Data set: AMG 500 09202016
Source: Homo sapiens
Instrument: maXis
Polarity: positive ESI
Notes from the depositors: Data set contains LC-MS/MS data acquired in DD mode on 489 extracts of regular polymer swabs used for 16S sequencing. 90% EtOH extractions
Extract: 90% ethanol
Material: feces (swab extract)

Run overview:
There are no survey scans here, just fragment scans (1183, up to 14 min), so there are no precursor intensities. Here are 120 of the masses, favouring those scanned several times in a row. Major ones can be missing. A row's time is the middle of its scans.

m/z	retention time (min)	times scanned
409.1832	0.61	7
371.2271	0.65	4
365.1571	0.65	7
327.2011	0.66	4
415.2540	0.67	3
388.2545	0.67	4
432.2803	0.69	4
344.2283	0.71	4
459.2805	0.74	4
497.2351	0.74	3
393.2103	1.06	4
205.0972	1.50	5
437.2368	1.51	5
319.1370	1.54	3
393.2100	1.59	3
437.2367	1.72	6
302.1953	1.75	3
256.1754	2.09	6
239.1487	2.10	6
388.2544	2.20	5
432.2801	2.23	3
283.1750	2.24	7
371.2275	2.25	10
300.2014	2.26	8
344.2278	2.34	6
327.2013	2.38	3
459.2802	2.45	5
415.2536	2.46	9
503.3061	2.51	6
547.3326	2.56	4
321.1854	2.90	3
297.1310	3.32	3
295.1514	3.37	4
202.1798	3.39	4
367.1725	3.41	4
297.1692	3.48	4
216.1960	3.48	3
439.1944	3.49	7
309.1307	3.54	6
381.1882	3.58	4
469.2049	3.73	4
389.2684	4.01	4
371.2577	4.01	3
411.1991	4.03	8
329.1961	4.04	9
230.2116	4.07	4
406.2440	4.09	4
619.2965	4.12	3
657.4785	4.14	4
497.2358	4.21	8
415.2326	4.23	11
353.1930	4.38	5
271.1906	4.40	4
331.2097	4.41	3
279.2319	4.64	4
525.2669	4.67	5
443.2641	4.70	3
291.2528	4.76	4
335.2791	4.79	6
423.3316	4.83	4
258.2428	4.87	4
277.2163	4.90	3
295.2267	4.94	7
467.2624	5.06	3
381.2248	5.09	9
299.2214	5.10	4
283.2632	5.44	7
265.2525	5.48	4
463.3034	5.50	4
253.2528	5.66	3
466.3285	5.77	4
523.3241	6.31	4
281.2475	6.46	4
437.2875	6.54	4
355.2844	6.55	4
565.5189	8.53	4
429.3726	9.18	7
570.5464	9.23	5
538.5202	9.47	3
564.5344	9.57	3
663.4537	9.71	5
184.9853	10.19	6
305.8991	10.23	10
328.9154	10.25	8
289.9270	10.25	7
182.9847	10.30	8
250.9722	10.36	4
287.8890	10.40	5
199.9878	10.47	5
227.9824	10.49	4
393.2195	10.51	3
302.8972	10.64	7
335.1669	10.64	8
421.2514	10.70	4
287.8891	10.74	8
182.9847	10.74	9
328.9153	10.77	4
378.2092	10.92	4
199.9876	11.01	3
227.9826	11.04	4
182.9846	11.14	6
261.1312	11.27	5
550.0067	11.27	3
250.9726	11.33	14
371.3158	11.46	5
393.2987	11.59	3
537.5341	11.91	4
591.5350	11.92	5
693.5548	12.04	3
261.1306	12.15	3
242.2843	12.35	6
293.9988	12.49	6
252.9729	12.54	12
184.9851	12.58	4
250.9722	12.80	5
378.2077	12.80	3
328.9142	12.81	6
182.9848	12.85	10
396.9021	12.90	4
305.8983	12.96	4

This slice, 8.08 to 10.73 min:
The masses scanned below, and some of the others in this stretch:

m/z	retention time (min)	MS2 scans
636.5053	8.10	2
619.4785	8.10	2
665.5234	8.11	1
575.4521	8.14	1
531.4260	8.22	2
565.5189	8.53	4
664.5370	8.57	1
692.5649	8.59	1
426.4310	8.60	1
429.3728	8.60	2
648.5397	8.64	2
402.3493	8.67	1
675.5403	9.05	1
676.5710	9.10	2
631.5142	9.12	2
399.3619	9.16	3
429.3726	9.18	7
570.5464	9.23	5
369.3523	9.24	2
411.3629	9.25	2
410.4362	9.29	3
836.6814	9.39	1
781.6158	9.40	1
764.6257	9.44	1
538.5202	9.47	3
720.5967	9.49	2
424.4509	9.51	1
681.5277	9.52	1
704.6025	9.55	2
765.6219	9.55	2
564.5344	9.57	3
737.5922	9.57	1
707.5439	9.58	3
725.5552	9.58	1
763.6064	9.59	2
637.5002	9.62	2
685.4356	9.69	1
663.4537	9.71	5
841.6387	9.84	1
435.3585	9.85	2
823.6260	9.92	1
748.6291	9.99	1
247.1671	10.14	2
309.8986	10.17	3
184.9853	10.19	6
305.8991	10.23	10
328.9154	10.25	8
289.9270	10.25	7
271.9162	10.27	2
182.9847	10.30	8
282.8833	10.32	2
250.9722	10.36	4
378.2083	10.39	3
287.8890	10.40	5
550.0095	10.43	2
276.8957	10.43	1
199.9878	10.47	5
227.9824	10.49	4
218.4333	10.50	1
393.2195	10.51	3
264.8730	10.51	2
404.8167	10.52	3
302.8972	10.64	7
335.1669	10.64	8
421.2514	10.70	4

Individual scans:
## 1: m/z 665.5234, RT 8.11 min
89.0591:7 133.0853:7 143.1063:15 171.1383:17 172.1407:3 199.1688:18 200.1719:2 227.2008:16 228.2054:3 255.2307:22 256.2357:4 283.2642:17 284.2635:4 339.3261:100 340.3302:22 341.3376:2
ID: Small ions: 143.1063 C8H15O2+, 133.0853 C6H13O3+, 89.0591 C4H9O2+.

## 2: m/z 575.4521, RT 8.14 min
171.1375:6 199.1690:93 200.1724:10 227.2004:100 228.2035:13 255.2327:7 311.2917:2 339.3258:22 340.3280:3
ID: Ion formula probably C32H63O8+.

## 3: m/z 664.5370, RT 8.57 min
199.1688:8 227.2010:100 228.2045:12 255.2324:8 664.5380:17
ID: Ion formula probably C36H74NO9+. A better scan would help confirm this.

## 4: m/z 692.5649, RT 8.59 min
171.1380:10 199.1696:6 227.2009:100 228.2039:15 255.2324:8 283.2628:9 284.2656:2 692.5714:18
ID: Ion formula probably C38H78NO9+. A better scan would help confirm this.

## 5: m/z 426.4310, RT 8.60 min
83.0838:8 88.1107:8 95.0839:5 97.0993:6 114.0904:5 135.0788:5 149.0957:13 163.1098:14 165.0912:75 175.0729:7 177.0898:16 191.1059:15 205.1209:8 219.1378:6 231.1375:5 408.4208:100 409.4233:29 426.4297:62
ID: Small ions: 149.0957 C10H13O+, 114.0904 C6H12NO+.

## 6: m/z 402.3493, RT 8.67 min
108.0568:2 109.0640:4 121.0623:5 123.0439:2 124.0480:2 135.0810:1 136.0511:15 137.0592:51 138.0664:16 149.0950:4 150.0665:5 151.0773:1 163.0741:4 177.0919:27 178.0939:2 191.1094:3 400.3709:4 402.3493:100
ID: Small ions: 149.0950 C10H13O+, 137.0592 C8H9O2+, 109.0640 C7H9O+.

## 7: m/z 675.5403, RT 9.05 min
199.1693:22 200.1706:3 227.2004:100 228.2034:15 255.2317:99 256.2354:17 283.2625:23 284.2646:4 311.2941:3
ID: Ion formula probably C38H75O9+. This ion alone may not settle the call.

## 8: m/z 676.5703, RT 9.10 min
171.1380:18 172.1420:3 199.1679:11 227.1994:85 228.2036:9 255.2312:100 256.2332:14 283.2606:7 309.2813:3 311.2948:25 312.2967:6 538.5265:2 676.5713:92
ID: Ion formula probably C38H78NO8+. A better scan would help confirm this.
Peak assignments:
- 171.1380 C10H19O2+
- 199.1679 C12H23O2+
- 227.1994 C14H27O2+
- 255.2312 C16H31O2+
- 283.2606 C18H35O2+
- 676.5713 C38H78NO8+ (precursor)
Candidates for C38H74O8 [M+NH4]+, with the chance of each:
- CCCCCCCCCCCCCCCC(=O)OCCOCCOCCOCCOCCOC(=O)CCCCCCCCCCC: 0.37
- something else: 0.63

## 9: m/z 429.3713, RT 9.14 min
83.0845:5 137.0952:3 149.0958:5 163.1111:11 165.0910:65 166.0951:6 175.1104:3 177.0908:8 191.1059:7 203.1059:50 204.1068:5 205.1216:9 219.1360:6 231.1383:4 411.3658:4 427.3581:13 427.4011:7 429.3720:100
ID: The ion is C29H49O2+. Class: Prenol lipids. A better scan would help confirm this.
Peak assignments:
- 83.0845 C6H11+
- 137.0952 C9H13O+
- 149.0958 C10H13O+
- 163.1111 C11H15O+
- 165.0910 C10H13O2+
- 175.1104 C12H15O+
- 177.0908 C11H13O2+
- 191.1059 C12H15O2+
- 203.1059 C13H15O2+
- 205.1216 C13H17O2+
- 219.1360 C14H19O2+
- 429.3720 C29H49O2+ (precursor)

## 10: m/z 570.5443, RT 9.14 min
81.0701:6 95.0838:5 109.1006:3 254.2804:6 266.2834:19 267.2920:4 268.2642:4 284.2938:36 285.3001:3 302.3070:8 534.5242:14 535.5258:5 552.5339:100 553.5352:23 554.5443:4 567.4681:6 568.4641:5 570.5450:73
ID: Tentatively the lipid Cer 35:0;O3 (C35H71NO4, [M+H]+).
Peak assignments:
- 81.0701 C6H9+
- 266.2834 C18H36N+
- 284.2938 C18H38NO+
- 552.5339 C35H70NO3+ (H2O lost)
- 570.5450 C35H72NO4+ (precursor)

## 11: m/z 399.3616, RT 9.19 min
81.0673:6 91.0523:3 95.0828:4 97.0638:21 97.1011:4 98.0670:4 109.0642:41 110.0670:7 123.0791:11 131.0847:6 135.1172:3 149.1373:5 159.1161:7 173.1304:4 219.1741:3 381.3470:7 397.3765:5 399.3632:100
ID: Formula candidates: C28H47O+, score 0.91. Assuming C28H47O+: fragment formulas: 219.1741 C15H23O+, 159.1161 C12H15+, 131.0847 C10H11+, 123.0791 C8H11O+, 109.0642 C7H9O+, 97.1011 C7H13+, 97.0638 C6H9O+.

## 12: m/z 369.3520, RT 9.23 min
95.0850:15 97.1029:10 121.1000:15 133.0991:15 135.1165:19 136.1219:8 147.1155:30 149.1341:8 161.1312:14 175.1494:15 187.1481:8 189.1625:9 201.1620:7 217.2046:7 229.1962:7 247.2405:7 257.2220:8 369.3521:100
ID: Small ions: 161.1312 C12H17+, 147.1155 C11H15+, 135.1165 C10H15+, 121.1000 C9H13+, 95.0850 C7H11+.

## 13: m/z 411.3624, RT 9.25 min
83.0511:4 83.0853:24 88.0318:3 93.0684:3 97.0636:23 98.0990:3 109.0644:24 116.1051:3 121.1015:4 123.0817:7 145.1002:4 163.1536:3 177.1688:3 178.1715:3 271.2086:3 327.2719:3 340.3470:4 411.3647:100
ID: Small ions: 145.1002 C11H13+, 109.0644 C7H9O+, 83.0853 C6H11+.

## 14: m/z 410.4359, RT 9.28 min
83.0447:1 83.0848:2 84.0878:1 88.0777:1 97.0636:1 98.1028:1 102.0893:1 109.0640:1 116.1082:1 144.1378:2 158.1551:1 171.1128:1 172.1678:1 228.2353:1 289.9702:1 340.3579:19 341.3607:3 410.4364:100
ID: Small ions: 144.1378 C8H18NO+, 83.0848 C6H11+.

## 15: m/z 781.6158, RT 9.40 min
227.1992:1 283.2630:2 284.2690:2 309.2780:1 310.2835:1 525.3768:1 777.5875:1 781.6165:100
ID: Ion formula probably C44H86NaO9+. A better scan would help confirm this.

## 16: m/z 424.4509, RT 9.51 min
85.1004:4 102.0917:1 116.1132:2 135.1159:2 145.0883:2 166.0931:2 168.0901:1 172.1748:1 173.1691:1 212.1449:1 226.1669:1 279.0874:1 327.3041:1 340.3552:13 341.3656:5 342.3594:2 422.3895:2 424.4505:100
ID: Ion formula probably C28H58NO+.
Peak assignments:
- 85.1004 C6H13+
- 102.0917 C5H12NO+
- 135.1159 C10H15+
- 340.3552 C22H46NO+ (C6H12 lost)
- 424.4505 C28H58NO+ (precursor)
Candidates for C28H57NO [M+H]+, with the chance of each:
- N-hexan-3-yldocosanamide, CCCCCCCCCCCCCCCCCCCCCC(=O)NC(CC)CCC: 0.13
- N-hexyldocosanamide, CCCCCCCCCCCCCCCCCCCCCC(=O)NCCCCCC: 0.10
- something else: 0.77

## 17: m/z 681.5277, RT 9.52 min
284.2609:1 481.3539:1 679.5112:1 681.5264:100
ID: Ion formula probably C38H74NaO8+. This ion alone may not settle the call.

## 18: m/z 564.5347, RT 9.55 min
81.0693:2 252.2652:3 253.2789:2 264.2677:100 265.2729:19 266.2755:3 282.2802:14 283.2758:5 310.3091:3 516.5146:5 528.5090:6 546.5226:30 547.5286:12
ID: Tentatively the lipid Cer 36:2;O2 (C36H69NO3, [M+H]+).
Peak assignments:
- 264.2677 C18H34N+
- 528.5090 C36H66NO+ (2 H2O lost)
- 546.5226 C36H68NO2+ (H2O lost)

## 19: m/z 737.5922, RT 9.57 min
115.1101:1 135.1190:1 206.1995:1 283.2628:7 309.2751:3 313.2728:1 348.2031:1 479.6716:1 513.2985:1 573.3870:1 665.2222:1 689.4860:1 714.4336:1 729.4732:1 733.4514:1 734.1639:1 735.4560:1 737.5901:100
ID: Ion formula probably C44H81O8+.

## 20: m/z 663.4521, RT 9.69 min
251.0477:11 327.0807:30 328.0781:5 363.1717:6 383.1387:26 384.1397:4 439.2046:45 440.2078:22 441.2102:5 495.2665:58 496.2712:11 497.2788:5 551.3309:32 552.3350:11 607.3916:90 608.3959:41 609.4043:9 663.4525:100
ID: Likely Tris(2,4-di-tert-butylphenyl)phosphate, CC(C)(C)c1ccc(OP(=O)(Oc2ccc(C(C)(C)C)cc2C(C)(C)C)Oc2ccc(C(C)(C)C)cc2C(C)(C)C)c(C(C)(C)C)c1 (C42H63O4P, [M+H]+).

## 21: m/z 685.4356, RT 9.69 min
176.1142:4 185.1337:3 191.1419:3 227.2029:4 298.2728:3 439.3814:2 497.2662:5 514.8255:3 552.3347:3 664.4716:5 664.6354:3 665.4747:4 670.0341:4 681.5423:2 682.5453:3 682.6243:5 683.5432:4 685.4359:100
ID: Comes out with scan 20, and the two masses fit one molecule, C42H63O4P, as [M+H]+ there and [M+Na]+ here. The ion is then C42H63NaO4P+.

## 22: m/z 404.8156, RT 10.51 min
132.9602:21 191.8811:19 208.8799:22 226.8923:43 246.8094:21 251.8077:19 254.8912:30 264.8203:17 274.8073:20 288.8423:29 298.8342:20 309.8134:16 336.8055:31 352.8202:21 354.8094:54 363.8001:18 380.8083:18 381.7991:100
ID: Likely inorganic or metal-containing ion.

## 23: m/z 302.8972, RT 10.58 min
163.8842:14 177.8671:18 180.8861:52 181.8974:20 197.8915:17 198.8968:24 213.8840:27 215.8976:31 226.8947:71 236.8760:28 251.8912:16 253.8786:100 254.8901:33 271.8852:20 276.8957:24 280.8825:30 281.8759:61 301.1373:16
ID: Likely inorganic or metal-containing ion.

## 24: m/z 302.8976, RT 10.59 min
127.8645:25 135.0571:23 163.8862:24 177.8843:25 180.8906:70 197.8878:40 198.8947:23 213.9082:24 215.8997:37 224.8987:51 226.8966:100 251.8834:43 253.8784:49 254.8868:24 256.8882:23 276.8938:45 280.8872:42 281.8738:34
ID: Likely inorganic or metal-containing ion.

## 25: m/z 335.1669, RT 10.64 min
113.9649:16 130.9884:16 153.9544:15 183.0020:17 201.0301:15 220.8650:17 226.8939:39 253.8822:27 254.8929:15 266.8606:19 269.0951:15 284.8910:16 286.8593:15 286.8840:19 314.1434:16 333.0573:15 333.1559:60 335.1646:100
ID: No confident match or formula.

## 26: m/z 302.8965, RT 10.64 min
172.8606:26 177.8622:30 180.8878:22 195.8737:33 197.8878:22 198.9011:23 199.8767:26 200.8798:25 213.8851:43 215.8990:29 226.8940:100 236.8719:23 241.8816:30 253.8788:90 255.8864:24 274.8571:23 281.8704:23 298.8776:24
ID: Likely inorganic or metal-containing ion.

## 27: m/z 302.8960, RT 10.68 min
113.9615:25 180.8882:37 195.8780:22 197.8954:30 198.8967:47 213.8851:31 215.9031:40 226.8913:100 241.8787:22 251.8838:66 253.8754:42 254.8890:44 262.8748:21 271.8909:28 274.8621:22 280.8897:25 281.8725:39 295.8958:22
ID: Likely inorganic or metal-containing ion.

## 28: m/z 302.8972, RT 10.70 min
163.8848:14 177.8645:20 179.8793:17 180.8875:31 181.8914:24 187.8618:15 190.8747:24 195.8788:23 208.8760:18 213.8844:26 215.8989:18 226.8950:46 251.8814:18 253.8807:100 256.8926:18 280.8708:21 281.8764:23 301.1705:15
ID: Likely inorganic or metal-containing ion.

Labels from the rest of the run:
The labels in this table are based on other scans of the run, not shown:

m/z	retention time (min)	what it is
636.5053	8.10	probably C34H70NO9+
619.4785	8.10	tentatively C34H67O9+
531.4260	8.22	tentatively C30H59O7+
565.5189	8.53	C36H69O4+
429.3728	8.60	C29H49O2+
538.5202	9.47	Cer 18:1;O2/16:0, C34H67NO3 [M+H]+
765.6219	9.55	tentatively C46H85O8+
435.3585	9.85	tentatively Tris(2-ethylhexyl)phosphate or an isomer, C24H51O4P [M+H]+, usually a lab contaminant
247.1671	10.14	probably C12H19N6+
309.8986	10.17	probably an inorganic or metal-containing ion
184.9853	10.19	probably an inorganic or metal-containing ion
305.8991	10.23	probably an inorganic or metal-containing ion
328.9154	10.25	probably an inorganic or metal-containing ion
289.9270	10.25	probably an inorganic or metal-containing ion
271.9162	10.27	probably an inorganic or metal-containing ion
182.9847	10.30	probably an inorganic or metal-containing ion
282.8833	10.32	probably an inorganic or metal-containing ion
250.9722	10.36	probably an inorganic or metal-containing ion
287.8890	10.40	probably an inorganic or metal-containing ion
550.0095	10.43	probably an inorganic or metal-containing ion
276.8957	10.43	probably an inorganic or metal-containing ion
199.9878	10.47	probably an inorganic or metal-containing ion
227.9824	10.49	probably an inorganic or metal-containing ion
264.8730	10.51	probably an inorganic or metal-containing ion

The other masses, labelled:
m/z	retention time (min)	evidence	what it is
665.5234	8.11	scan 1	unknown
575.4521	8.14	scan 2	tentatively C32H63O8+
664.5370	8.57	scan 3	tentatively C36H74NO9+
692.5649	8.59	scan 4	tentatively C38H78NO9+
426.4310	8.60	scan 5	unknown
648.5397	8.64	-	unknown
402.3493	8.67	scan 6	unknown
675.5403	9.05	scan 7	tentatively C38H75O9+
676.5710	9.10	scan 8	tentatively C38H78NO8+
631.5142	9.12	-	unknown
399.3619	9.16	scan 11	unknown
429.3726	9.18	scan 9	probably C29H49O2+
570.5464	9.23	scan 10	tentatively Cer 35:0;O3, C35H71NO4 [M+H]+
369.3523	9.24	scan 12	unknown
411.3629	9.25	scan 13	unknown
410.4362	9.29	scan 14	unknown
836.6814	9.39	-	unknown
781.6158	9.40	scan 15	tentatively C44H86NaO9+
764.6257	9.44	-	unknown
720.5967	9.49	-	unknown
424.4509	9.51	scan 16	tentatively C28H58NO+
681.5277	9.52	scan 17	tentatively C38H74NaO8+
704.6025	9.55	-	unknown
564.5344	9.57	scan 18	tentatively Cer 36:2;O2, C36H69NO3 [M+H]+
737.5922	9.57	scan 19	tentatively C44H81O8+
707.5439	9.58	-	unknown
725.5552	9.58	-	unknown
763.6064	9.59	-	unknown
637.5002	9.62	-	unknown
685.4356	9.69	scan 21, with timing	probably [M+Na]+ of the molecule that gives 663.4537 (likely Tris(2,4-di-tert-butylphenyl)phosphate), usually a lab contaminant
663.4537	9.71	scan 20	likely Tris(2,4-di-tert-butylphenyl)phosphate, C42H63O4P [M+H]+, usually a lab contaminant
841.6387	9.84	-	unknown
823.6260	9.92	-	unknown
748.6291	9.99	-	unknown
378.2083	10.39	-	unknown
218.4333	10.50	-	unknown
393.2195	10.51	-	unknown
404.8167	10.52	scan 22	probably an inorganic or metal-containing ion
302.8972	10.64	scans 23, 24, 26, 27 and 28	probably an inorganic or metal-containing ion
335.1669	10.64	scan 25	unknown
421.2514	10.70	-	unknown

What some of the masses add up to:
- At 9.71 min, 2 masses probably come from one molecule, likely Tris(2,4-di-tert-butylphenyl)phosphate (C42H63O4P), usually a lab contaminant: 663.4537 [M+H]+ and 685.4356 [M+Na]+.